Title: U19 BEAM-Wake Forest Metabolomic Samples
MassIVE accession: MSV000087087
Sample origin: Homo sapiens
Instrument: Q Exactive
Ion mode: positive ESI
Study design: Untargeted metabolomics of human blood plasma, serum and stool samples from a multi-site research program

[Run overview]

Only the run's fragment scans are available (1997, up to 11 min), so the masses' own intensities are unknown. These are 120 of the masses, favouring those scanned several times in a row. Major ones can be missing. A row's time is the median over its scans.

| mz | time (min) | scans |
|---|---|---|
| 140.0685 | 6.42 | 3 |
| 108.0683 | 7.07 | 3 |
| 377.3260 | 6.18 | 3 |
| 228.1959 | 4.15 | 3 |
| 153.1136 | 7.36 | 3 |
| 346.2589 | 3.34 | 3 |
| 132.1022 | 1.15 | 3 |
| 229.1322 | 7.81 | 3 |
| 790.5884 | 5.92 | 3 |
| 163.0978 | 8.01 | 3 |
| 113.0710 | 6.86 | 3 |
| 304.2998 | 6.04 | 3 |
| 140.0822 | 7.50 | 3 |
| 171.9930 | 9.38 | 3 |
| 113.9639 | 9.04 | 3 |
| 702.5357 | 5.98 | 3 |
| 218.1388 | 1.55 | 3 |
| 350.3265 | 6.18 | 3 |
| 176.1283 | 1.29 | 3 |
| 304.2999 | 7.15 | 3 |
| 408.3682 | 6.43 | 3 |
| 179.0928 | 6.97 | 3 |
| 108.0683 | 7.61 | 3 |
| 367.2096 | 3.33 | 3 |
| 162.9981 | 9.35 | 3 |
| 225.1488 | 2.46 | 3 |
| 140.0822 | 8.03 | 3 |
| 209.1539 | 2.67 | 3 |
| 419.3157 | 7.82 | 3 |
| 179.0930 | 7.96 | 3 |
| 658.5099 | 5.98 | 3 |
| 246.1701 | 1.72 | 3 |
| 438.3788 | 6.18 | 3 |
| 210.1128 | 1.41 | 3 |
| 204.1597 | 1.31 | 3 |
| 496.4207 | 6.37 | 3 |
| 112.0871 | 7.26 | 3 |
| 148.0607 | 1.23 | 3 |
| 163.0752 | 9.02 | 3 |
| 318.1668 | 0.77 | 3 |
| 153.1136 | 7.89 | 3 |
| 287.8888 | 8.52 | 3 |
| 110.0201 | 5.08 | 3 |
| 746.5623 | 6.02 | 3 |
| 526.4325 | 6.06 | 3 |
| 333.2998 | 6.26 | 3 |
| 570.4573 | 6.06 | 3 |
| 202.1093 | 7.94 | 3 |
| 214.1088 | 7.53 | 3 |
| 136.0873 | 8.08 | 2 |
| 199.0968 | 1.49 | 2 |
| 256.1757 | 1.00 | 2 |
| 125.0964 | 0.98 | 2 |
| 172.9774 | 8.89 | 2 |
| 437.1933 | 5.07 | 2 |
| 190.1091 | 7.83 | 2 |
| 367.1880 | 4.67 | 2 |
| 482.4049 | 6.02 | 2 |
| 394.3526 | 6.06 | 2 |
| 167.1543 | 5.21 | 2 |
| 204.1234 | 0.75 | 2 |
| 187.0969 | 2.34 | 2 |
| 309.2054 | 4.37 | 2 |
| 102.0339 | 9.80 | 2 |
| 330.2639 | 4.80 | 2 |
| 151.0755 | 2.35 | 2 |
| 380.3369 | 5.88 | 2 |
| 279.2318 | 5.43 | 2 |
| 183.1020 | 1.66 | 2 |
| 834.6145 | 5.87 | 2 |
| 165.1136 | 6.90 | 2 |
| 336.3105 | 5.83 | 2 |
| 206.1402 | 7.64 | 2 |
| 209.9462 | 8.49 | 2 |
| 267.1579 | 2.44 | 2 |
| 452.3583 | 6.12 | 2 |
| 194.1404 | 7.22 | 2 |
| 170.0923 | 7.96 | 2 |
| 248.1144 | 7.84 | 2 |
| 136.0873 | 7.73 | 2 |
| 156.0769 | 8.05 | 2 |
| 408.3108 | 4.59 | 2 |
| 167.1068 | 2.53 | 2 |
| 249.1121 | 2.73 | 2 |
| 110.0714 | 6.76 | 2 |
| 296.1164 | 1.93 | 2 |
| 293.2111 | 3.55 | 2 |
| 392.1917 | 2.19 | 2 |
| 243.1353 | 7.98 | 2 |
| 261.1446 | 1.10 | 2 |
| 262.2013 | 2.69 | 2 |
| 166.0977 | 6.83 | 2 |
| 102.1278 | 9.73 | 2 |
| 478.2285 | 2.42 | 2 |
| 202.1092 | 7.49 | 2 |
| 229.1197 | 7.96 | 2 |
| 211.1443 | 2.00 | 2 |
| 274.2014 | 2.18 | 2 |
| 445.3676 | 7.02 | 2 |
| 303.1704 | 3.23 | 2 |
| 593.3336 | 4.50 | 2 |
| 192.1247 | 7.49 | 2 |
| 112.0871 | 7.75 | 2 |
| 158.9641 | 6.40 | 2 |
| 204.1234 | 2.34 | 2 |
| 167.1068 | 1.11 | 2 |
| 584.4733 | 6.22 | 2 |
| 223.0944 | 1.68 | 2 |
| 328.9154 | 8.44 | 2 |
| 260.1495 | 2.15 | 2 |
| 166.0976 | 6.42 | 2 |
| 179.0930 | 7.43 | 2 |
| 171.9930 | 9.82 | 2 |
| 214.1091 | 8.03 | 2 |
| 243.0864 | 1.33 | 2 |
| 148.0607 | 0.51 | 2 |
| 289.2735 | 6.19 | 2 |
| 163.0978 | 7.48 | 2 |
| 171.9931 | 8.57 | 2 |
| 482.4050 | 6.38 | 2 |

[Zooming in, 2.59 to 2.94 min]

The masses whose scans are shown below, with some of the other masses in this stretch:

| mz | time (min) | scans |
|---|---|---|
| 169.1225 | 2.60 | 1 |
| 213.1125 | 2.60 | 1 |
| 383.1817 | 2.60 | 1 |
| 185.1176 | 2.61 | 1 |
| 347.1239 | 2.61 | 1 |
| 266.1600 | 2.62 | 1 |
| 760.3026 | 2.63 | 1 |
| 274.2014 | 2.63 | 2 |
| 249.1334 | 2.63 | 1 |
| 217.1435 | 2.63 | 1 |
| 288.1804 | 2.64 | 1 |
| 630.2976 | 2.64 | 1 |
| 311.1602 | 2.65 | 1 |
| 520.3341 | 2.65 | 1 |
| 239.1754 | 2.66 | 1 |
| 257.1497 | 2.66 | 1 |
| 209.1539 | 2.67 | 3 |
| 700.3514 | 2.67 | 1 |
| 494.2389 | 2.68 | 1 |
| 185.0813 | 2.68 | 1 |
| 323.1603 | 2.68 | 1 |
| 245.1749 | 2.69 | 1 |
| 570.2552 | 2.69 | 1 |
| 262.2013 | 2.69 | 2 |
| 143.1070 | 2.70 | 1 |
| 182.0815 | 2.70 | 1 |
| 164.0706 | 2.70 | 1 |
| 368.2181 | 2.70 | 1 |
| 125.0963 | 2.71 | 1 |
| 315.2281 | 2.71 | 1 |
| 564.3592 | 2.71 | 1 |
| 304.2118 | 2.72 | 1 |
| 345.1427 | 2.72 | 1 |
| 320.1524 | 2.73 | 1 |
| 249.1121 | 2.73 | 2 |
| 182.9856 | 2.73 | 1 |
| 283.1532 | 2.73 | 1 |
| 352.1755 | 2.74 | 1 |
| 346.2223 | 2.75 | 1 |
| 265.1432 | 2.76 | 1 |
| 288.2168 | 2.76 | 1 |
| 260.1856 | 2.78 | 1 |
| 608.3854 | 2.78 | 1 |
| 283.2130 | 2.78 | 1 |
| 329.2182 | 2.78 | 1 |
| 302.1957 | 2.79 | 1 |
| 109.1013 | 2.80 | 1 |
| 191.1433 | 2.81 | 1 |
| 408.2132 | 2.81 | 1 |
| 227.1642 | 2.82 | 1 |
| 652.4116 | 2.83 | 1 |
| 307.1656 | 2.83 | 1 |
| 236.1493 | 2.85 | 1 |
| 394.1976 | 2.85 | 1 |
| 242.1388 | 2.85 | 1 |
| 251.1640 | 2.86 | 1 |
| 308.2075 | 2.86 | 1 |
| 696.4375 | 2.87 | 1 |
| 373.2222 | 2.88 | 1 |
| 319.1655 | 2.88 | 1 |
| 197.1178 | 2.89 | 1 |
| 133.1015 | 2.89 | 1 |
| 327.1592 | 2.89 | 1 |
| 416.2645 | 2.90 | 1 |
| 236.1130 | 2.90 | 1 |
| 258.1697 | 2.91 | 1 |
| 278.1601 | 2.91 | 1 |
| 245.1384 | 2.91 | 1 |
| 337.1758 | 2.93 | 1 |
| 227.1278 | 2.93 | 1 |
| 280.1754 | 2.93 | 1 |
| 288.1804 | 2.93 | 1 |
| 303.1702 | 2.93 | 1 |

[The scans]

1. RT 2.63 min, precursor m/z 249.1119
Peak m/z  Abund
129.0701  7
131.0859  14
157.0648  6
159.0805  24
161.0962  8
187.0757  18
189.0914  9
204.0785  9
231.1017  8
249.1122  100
The ion is C14H17O4+. Possibly formed in the source.
Peak assignments:
249.1122 C14H17O4+ precursor
231.1017 C14H15O3+ (loss of H2O)
204.0785 C12H12O3+•
189.0914 C12H13O2+ (loss of C2H4O2)
187.0757 C12H11O2+ (loss of C2H6O2)
161.0962 C11H13O+ (loss of C3H4O3)
159.0805 C11H11O+ (loss of C3H6O3)
157.0648 C11H9O+ (loss of C3H8O3)
131.0859 C10H11+
129.0701 C10H9+

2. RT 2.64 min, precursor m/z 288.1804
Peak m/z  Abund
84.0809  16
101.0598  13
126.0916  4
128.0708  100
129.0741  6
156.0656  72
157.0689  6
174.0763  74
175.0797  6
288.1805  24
C14H26NO5+; most likely C14H25NO5 as [M+H]+. No structure assigned. Class: Carboxylic acids and derivatives.
Peak assignments:
288.1805 C14H26NO5+ precursor
174.0763 C7H12NO4+
156.0656 C7H10NO3+
128.0708 C6H10NO2+
101.0598 C5H9O2+
84.0809 C5H10N+

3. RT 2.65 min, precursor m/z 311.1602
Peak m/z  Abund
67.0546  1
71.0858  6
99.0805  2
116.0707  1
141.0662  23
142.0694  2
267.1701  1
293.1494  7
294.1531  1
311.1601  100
Level 4: C15H22N2O5 | [M+H]+.
Peak assignments:
311.1601 C15H23N2O5+ precursor
293.1494 C15H21N2O4+ (loss of H2O)
267.1701 C14H23N2O3+ (loss of CO2)
141.0662 C6H9N2O2+
99.0805 C6H11O+
71.0858 C5H11+

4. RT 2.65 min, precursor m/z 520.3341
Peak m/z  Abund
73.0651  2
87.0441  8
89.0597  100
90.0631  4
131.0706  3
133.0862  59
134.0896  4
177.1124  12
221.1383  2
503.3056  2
[M+NH4]+, C22H46O12, OCCOCCOCCOCCOCCOCCOCCOCCOCCOCCOCCO, undecaethylene glycol [level 2] No standard was run, so an isomer is possible.
Peak assignments:
503.3056 C22H47O12+ (loss of NH3)
221.1383 C10H21O5+ (*CCOCCOCCOCCOCCO)
177.1124 C8H17O4+ (*CCOCCOCCOCCO)
133.0862 C6H13O3+ (*CCOCCOCCO)
131.0706 C6H11O3+
89.0597 C4H9O2+ (*CCOCCO)
87.0441 C4H7O2+
73.0651 C4H9O+

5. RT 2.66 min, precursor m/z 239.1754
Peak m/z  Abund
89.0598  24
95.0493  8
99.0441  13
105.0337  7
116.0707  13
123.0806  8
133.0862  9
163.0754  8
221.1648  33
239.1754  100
Ion formula probably C13H23N2O2+.
Peak assignments:
239.1754 C13H23N2O2+ precursor
221.1648 C13H21N2O+ (loss of H2O)
123.0806 C8H11O+
116.0707 C5H10NO2+
105.0337 C7H5O+
99.0441 C5H7O2+
95.0493 C6H7O+

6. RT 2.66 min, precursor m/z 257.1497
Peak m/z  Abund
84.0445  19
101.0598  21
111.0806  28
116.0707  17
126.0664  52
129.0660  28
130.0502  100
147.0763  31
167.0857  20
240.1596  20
C12H21N2O4+; most likely C12H20N2O4 as [M+H]+. No structure assigned.
Chance of each structure for C12H20N2O4 [M+H]+:
N(2)-[(2E)-3-methylhex-2-enoyl]-glutamine, CCCC(C)=CC(=O)NC(CCC(N)=O)C(=O)O: 0.19
5-amino-2-(hept-2-enoylamino)-5-oxopentanoic acid, CCCCC=CC(=O)NC(CCC(N)=O)C(=O)O (in silico): 0.13
not listed: 0.68
Peak assignments:
147.0763 C5H11N2O3+
130.0502 C5H8NO3+
129.0660 C5H9N2O2+
116.0707 C5H10NO2+
111.0806 C7H11O+
101.0598 C5H9O2+
84.0445 C4H6NO+

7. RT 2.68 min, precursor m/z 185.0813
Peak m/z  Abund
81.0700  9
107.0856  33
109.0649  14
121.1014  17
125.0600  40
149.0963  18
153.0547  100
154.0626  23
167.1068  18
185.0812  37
C9H13O4+; most likely C9H12O4 as [M+H]+. No structure assigned.
Chance of each structure for C9H12O4 [M+H]+:
3,4,5-Trimethoxyphenol, COc1cc(O)cc(OC)c1OC: 0.48
2,4,5-trimethoxyphenol, COc1cc(OC)c(OC)cc1O: 0.08
not listed: 0.44
Peak assignments:
185.0812 C9H13O4+ precursor
154.0626 C8H10O3+•
153.0547 C8H9O3+ (loss of CH4O)
125.0600 C7H9O2+ (loss of C2H4O2)
109.0649 C7H9O+ (loss of C2H4O3)
107.0856 C8H11+ (loss of CH2O4)
81.0700 C6H9+

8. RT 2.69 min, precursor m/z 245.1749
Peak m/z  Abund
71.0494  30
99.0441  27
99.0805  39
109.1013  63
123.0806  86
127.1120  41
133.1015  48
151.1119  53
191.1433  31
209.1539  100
C13H25O4+ fits the precursor's mass; [M+H]+ of C13H24O4. Structure not assigned.
Peak assignments:
209.1539 C13H21O2+ (loss of 2 H2O)
191.1433 C13H19O+ (loss of 3 H2O)
151.1119 C10H15O+
133.1015 C10H13+
127.1120 C8H15O+
123.0806 C8H11O+
109.1013 C8H13+
99.0805 C6H11O+
99.0441 C5H7O2+
71.0494 C4H7O+

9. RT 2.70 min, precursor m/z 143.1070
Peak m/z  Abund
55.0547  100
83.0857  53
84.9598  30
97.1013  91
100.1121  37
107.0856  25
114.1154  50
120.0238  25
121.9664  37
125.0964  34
C8H15O2+; most likely C8H14O2 as [M+H]+. No structure assigned.
Chance of each structure for C8H14O2 [M+H]+:
CCCC1CCCC(=O)O1: 0.11
not listed: 0.89
Peak assignments:
125.0964 C8H13O+ (loss of H2O)
107.0856 C8H11+ (loss of 2 H2O)
97.1013 C7H13+ (loss of CH2O2)
83.0857 C6H11+ (loss of C2H4O2)
55.0547 C4H7+ (loss of C4H8O2)

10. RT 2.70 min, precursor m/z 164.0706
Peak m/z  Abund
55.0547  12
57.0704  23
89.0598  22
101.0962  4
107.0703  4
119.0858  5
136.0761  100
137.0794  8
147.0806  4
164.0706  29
The ion is C9H10NO2+.
Peak assignments:
164.0706 C9H10NO2+ precursor
136.0761 C8H10NO+ (loss of CO)
55.0547 C4H7+

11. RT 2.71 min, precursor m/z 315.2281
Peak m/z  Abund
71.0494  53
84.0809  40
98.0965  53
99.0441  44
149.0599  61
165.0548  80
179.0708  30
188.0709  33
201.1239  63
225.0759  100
Ion formula probably C16H31N2O4+. This scan alone may not settle the call.
Peak assignments:
201.1239 C9H17N2O3+
165.0548 C9H9O3+
149.0599 C9H9O2+
99.0441 C5H7O2+
98.0965 C6H12N+
84.0809 C5H10N+
71.0494 C4H7O+

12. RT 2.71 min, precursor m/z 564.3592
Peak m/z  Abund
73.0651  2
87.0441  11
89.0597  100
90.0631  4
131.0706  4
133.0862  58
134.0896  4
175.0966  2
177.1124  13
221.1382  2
Putatively dodecaethylene glycol (C24H50O13, [M+NH4]+): OCCOCCOCCOCCOCCOCCOCCOCCOCCOCCOCCOCCO.
Peak assignments:
221.1382 C10H21O5+ (*CCOCCOCCOCCOCCO)
177.1124 C8H17O4+ (*CCOCCOCCOCCO)
175.0966 C8H15O4+
133.0862 C6H13O3+ (*CCOCCOCCO)
131.0706 C6H11O3+
89.0597 C4H9O2+ (*CCOCCO)
87.0441 C4H7O2+
73.0651 C4H9O+

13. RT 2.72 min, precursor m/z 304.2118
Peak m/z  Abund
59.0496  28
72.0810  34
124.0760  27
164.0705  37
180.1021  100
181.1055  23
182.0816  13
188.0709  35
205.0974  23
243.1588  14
The ion is C15H30NO5+. This scan alone may not settle the call.

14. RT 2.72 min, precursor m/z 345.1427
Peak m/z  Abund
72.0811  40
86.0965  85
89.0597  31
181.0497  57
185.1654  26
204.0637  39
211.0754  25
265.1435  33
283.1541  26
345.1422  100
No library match. No formula scored well. Low-mass fragments fit 89.0597 C4H9O2+, 86.0965 C5H12N+, 72.0811 C4H10N+.

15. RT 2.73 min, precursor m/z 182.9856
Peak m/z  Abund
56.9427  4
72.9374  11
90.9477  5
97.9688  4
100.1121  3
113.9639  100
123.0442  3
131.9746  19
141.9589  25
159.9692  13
Likely inorganic or metal-containing ion.

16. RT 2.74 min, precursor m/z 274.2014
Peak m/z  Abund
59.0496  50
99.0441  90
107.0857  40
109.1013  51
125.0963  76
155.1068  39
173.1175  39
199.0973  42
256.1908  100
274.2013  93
Ion formula probably C14H28NO4+.
Peak assignments:
274.2013 C14H28NO4+ precursor
256.1908 C14H26NO3+ (loss of H2O)
173.1175 C9H17O3+
155.1068 C9H15O2+
125.0963 C8H13O+
109.1013 C8H13+
107.0857 C8H11+
99.0441 C5H7O2+
59.0496 C3H7O+

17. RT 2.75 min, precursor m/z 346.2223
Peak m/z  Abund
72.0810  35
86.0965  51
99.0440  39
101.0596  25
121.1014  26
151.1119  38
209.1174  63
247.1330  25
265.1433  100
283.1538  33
Ion formula probably C17H32NO6+. This scan alone may not settle the call.
Peak assignments:
283.1538 C15H23O5+
265.1433 C15H21O4+
247.1330 C15H19O3+
151.1119 C10H15O+
121.1014 C9H13+
101.0596 C5H9O2+
99.0440 C5H7O2+

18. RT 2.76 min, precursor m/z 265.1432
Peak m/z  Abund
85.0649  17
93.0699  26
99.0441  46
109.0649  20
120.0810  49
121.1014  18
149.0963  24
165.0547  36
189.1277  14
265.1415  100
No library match. No formula scored well. Low-mass fragments fit 149.0963 C10H13O+, 121.1014 C9H13+, 120.0810 C8H10N+, 109.0649 C7H9O+, 99.0441 C5H7O2+, 93.0699 C7H9+, 85.0649 C5H9O+.

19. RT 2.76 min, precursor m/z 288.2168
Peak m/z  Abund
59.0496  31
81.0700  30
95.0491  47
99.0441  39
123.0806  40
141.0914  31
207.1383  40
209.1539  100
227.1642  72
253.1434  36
Ion formula probably C15H30NO4+.
Peak assignments:
227.1642 C13H23O3+ (loss of C2H7NO)
209.1539 C13H21O2+
207.1383 C13H19O2+
141.0914 C8H13O2+
123.0806 C8H11O+
99.0441 C5H7O2+
95.0491 C6H7O+
81.0700 C6H9+
59.0496 C3H7O+

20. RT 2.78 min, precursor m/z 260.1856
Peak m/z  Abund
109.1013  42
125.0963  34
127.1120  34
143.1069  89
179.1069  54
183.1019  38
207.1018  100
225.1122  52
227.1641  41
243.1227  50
C13H26NO4+; most likely C13H22O4 as [M+NH4]+. No structure assigned.
Peak assignments:
183.1019 C10H15O3+
179.1069 C11H15O2+
143.1069 C8H15O2+
127.1120 C8H15O+
125.0963 C8H13O+
109.1013 C8H13+

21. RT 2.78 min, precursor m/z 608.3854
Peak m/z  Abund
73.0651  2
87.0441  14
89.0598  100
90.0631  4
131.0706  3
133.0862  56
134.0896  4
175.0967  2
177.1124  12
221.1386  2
Formula C26H54O14, ion [M+NH4]+. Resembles HO-PEG13-OH (OCCOCCOCCOCCOCCOCCOCCOCCOCCOCCOCCOCCOCCO) but not peak for peak; possibly an isomer.
Peak assignments:
221.1386 C10H21O5+
177.1124 C8H17O4+
133.0862 C6H13O3+
89.0598 C4H9O2+
87.0441 C4H7O2+
73.0651 C4H9O+

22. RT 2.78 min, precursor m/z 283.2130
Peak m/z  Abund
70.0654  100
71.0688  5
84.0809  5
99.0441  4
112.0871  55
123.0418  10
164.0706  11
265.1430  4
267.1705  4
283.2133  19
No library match. Formula candidates: C14H27N4O2+ 0.15. Low-mass fragments fit 112.0871 C5H10N3+, 84.0809 C5H10N+, 70.0654 C4H8N+.

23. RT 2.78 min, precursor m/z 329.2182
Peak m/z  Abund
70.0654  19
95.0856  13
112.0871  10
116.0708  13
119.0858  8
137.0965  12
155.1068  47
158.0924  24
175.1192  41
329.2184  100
Level 3: related to the [M+H]+ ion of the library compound, CCCC=CC(=O)NC(CCCNC(=N)N)C(=O)O, with +C3H6O (+58.0419 Da). (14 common, 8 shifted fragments) So [M+H]+ of C15H28N4O4. The link is tentative.
Peak assignments:
329.2184 C15H29N4O4+ precursor
175.1192 C6H15N4O2+
158.0924 C6H12N3O2+
155.1068 C9H15O2+
137.0965 C9H13O+
116.0708 C5H10NO2+
112.0871 C5H10N3+
70.0654 C4H8N+

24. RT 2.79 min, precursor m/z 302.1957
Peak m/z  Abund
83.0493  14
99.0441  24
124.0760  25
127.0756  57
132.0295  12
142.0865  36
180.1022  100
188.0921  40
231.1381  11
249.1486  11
The ion is C15H28NO5+. This scan alone may not settle the call.
Peak assignments:
249.1486 C15H21O3+ (loss of 2 H2O + NH3)
231.1381 C15H19O2+
188.0921 C8H14NO4+
127.0756 C7H11O2+
99.0441 C5H7O2+
83.0493 C5H7O+

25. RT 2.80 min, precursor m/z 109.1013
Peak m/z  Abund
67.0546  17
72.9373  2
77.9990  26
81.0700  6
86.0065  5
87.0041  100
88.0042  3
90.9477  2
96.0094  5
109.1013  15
The ion is C8H13+. This scan alone may not settle the call. Some main peaks are unassigned, so the spectrum may be mixed.

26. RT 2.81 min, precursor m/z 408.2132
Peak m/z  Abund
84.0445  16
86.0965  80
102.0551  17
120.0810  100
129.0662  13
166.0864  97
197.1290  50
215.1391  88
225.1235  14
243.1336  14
[M+H]+ of C20H29N3O6; a weak lead is Glu-Ile-Phe, CCC(C)C(NC(=O)C(N)CCC(=O)O)C(=O)NC(Cc1ccccc1)C(=O)O or something close to it. Class: Polypeptides.
Peak assignments:
243.1336 C11H19N2O4+
225.1235 C11H17N2O3+
215.1391 C10H19N2O3+
197.1290 C10H17N2O2+
166.0864 C9H12NO2+
129.0662 C5H9N2O2+
120.0810 C8H10N+
102.0551 C4H8NO2+
86.0965 C5H12N+
84.0445 C4H6NO+

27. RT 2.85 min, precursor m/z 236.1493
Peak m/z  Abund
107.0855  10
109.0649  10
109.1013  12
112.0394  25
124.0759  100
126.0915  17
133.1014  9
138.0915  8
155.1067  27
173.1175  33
The ion is C10H22NO5+. This scan alone may not settle the call.
Peak assignments:
173.1175 C9H17O3+ (loss of CH5NO2)
155.1067 C9H15O2+
109.1013 C8H13+
109.0649 C7H9O+
107.0855 C8H11+

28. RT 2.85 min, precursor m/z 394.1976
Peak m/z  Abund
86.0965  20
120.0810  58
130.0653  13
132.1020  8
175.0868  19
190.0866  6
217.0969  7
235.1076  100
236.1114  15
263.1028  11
C19H28N3O6+; most likely C19H27N3O6 as [M+H]+. No structure assigned.
Peak assignments:
263.1028 C13H15N2O4+
235.1076 C12H15N2O3+
217.0969 C12H13N2O2+
190.0866 C11H12NO2+
175.0868 C10H11N2O+
132.1020 C6H14NO2+
130.0653 C9H8N+
120.0810 C8H10N+
86.0965 C5H12N+

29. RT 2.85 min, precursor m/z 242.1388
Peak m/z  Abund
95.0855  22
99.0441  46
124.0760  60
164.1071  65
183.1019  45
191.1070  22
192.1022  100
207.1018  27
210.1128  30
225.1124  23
The ion is C12H20NO4+.
Peak assignments:
225.1124 C12H17O4+ (loss of NH3)
210.1128 C11H16NO3+ (loss of CH4O)
207.1018 C12H15O3+ (loss of H2O + NH3)
192.1022 C11H14NO2+
183.1019 C10H15O3+ (loss of C2H5NO)
164.1071 C10H14NO+ (loss of C2H6O3)
124.0760 C7H10NO+
99.0441 C5H7O2+
95.0855 C7H11+

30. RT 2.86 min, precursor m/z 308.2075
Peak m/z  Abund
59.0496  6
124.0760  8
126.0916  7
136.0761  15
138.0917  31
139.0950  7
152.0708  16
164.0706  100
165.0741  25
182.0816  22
Ion formula probably C14H30NO6+. This scan alone may not settle the call.
Peak assignments:
164.0706 C9H10NO2+
152.0708 C8H10NO2+
59.0496 C3H7O+

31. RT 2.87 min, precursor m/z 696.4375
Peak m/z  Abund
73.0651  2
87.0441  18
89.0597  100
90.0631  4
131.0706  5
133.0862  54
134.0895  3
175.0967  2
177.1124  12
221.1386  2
[M+NH4]+ of C30H62O16, probably HO-PEG15-OH, OCCOCCOCCOCCOCCOCCOCCOCCOCCOCCOCCOCCOCCOCCOCCO.
Chance of each structure for C30H62O16 [M+NH4]+:
HO-PEG15-OH, OCCOCCOCCOCCOCCOCCOCCOCCOCCOCCOCCOCCOCCOCCOCCO: 0.89
not listed: 0.11
Peak assignments:
177.1124 C8H17O4+ (*CCOCCOCCOCCO)
133.0862 C6H13O3+ (*CCOCCOCCO)
131.0706 C6H11O3+
89.0597 C4H9O2+ (*CCOCCO)
87.0441 C4H7O2+

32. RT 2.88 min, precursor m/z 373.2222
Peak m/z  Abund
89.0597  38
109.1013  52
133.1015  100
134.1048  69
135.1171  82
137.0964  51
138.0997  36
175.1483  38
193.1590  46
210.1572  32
C19H33O7+; most likely C19H32O7 as [M+H]+. No structure assigned. Class: Fatty Acyls.
Chance of each structure for C19H32O7 [M+H]+:
CC1=CC(=O)CC(C)(C)C1CCC(C)OC1OC(CO)C(O)C(O)C1O: 0.12
not listed: 0.88
Peak assignments:
193.1590 C13H21O+
175.1483 C13H19+
137.0964 C9H13O+
135.1171 C10H15+
133.1015 C10H13+
109.1013 C8H13+
89.0597 C4H9O2+

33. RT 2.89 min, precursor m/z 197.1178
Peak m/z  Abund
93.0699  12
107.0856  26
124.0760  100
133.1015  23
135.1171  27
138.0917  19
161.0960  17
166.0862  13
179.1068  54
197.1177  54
The ion is C11H17O3+.
Peak assignments:
197.1177 C11H17O3+ precursor
179.1068 C11H15O2+ (loss of H2O)
161.0960 C11H13O+ (loss of 2 H2O)
135.1171 C10H15+ (loss of CH2O3)
133.1015 C10H13+ (loss of CH2O2 + H2O)
107.0856 C8H11+ (loss of C3H6O3)
93.0699 C7H9+

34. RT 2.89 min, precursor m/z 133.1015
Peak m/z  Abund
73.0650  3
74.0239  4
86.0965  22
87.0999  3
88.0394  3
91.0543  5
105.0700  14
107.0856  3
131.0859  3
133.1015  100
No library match. No formula scored well. Neutral losses: C2H4 to 105.0700, C3H6 to 91.0543. Low-mass fragments fit 131.0859 C10H11+, 107.0856 C8H11+, 105.0700 C8H9+, 91.0543 C7H7+.

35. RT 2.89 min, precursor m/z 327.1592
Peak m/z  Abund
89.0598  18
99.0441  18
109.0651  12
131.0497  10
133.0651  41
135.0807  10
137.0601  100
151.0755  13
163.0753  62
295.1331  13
The ion is C20H23O4+.
Peak assignments:
295.1331 C19H19O3+ (loss of CH4O)
163.0753 C10H11O2+
151.0755 C9H11O2+
137.0601 C8H9O2+
135.0807 C9H11O+
133.0651 C9H9O+
131.0497 C9H7O+
109.0651 C7H9O+
99.0441 C5H7O2+

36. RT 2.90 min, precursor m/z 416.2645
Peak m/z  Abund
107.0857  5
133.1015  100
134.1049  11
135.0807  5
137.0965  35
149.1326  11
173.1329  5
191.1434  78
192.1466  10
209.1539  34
C21H38NO7+; most likely C21H34O7 as [M+NH4]+. No structure assigned.
Peak assignments:
209.1539 C13H21O2+
191.1434 C13H19O+
173.1329 C13H17+
149.1326 C11H17+
137.0965 C9H13O+
135.0807 C9H11O+
133.1015 C10H13+
107.0857 C8H11+

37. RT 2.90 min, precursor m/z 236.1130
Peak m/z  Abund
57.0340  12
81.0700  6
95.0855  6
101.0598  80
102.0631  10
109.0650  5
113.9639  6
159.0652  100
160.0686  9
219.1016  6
C9H18NO6+; most likely C9H14O6 as [M+NH4]+. No structure assigned.
Chance of each structure for C9H14O6 [M+NH4]+:
1,1-diacetyloxypropan-2-yl acetate, CC(=O)OC(C)C(OC(C)=O)OC(C)=O: 0.22
triacetin, CC(=O)OCC(COC(C)=O)OC(C)=O: 0.19
2-[1,3-bis(oxiran-2-yloxy)propan-2-yloxy]oxirane, C(OC1CO1)C(COC1CO1)OC1CO1: 0.04
(3-acetyloxy-5-methyl-1,4-dioxan-2-yl) acetate, CC(=O)OC1OCC(C)OC1OC(C)=O: 0.03
not listed: 0.52
Peak assignments:
159.0652 C7H11O4+ (loss of C2H7NO2)
109.0650 C7H9O+
101.0598 C5H9O2+
95.0855 C7H11+
81.0700 C6H9+
57.0340 C3H5O+

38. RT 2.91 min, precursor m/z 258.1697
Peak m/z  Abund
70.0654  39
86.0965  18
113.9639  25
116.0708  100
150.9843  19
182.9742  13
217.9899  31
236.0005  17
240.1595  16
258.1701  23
C13H24NO4+; most likely C13H23NO4 as [M+H]+. No structure assigned. Class: Carboxylic acids and derivatives.
Chance of each structure for C13H23NO4 [M+H]+:
CCCCCC(O)CC(=O)N1CCCC1C(=O)O (in silico): 0.13
not listed: 0.87
Peak assignments:
258.1701 C13H24NO4+ precursor
240.1595 C13H22NO3+ (loss of H2O)
116.0708 C5H10NO2+
86.0965 C5H12N+
70.0654 C4H8N+

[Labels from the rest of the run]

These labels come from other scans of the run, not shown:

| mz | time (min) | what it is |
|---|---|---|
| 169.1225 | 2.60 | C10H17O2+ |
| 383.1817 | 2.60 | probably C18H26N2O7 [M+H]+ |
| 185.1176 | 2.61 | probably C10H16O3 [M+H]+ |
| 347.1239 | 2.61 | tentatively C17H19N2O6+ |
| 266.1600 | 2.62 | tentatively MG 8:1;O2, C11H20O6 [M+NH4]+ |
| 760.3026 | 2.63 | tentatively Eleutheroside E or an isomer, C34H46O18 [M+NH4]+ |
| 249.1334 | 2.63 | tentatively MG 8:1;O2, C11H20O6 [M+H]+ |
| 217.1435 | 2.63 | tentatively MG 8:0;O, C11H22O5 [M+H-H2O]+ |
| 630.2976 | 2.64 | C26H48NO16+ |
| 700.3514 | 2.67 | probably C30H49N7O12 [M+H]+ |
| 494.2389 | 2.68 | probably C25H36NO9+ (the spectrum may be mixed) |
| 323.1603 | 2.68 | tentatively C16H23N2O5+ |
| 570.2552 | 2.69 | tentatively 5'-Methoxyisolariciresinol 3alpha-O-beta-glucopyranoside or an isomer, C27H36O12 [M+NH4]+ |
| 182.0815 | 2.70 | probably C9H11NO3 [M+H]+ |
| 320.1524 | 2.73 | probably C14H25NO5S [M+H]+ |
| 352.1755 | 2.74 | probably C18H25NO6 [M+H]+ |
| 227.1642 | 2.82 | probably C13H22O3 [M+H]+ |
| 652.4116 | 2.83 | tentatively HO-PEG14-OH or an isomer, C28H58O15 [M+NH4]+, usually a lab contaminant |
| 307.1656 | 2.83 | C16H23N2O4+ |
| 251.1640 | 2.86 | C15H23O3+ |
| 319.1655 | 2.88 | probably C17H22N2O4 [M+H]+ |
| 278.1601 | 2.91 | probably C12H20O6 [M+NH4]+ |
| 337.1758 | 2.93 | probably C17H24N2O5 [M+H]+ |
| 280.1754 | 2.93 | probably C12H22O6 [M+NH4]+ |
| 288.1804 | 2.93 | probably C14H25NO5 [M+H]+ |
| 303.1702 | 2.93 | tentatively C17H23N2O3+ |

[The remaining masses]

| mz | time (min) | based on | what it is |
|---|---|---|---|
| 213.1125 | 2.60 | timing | probably [M+H-2H2O]+ of the molecule that gives 249.1334 (tentatively MG 8:1;O2) |
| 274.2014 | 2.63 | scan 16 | tentatively C14H28NO4+ |
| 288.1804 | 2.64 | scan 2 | probably C14H25NO5 [M+H]+ |
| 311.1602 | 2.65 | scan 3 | probably C15H22N2O5 [M+H]+ |
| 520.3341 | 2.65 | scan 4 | putatively undecaethylene glycol, C22H46O12 [M+NH4]+, usually a lab contaminant |
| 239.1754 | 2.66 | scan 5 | tentatively C13H23N2O2+ |
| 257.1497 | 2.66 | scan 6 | probably C12H20N2O4 [M+H]+ |
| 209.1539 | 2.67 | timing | probably [M+H-2H2O]+ of the molecule that gives 245.1749 (C13H24O4) |
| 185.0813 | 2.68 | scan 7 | probably C9H12O4 [M+H]+ |
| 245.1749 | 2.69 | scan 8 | probably C13H24O4 [M+H]+ |
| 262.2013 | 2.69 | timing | probably [M+NH4]+ of the molecule that gives 245.1749 (C13H24O4) |
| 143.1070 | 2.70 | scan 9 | probably C8H14O2 [M+H]+ |
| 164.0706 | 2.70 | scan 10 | C9H10NO2+ |
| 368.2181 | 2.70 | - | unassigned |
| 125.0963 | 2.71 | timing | probably [M+H-H2O]+ of the molecule that gives 143.1070 (C8H14O2) |
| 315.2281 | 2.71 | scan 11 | tentatively C16H31N2O4+ |
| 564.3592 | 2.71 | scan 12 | putatively dodecaethylene glycol, C24H50O13 [M+NH4]+, usually a lab contaminant |
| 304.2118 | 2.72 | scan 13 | probably C15H30NO5+ |
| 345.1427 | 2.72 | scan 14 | unassigned |
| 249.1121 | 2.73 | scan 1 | C14H17O4+ |
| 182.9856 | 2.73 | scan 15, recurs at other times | probably an inorganic or metal-containing ion (perhaps background, or a peak's tail) |
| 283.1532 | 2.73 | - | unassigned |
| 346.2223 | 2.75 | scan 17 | tentatively C17H32NO6+ |
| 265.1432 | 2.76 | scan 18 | unassigned |
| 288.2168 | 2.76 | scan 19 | tentatively C15H30NO4+ |
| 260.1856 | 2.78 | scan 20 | probably C13H22O4 [M+NH4]+ |
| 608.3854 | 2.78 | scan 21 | tentatively HO-PEG13-OH or an isomer, C26H54O14 [M+NH4]+, usually a lab contaminant |
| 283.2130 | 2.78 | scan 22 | unassigned |
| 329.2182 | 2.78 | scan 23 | probably C15H28N4O4 [M+H]+ |
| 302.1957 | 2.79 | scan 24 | probably C15H28NO5+ |
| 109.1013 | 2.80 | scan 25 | probably C8H13+ (the spectrum may be mixed) |
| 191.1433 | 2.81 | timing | probably [M+H-2H2O]+ of the molecule that gives 227.1642 (C13H22O3) |
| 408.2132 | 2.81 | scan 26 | tentatively Glu-Ile-Phe or an isomer, C20H29N3O6 [M+H]+ |
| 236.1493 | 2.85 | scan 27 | probably C10H22NO5+ |
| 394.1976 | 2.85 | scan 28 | probably C19H27N3O6 [M+H]+ |
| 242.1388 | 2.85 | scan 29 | C12H20NO4+ |
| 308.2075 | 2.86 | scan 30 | tentatively C14H30NO6+ |
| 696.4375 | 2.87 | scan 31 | likely HO-PEG15-OH, C30H62O16 [M+NH4]+, usually a lab contaminant |
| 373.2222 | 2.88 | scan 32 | probably C19H32O7 [M+H]+ |
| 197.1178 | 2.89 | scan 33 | C11H17O3+ |
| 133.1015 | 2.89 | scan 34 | unassigned |
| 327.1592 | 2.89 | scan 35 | C20H23O4+ |
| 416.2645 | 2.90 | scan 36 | probably C21H34O7 [M+NH4]+ |
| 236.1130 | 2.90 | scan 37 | probably C9H14O6 [M+NH4]+ |
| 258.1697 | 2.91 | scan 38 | probably C13H23NO4 [M+H]+ |
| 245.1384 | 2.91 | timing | probably [M+H-H2O]+ of the molecule that gives 280.1754 (C12H22O6) |
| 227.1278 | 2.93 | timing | probably [M+H-2H2O]+ of the molecule that gives 280.1754 (C12H22O6) |

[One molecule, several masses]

- At 2.63 min, 2 masses probably come from one molecule, tentatively MG 8:1;O2 (C11H20O6): 249.1334 [M+H]+ and 213.1125 [M+H-2H2O]+.
- At 2.69 min, 3 masses probably come from one molecule, C13H24O4: 245.1749 [M+H]+, 262.2013 [M+NH4]+ and 209.1539 [M+H-2H2O]+.
- At 2.70 min, 2 masses probably come from one molecule, C8H14O2: 143.1070 [M+H]+ and 125.0963 [M+H-H2O]+.
- At 2.82 min, 2 masses probably come from one molecule, C13H22O3: 227.1642 [M+H]+ and 191.1433 [M+H-2H2O]+.
- At 2.93 min, 3 masses probably come from one molecule, C12H22O6: 280.1754 [M+NH4]+, 245.1384 [M+H-H2O]+ and 227.1278 [M+H-2H2O]+.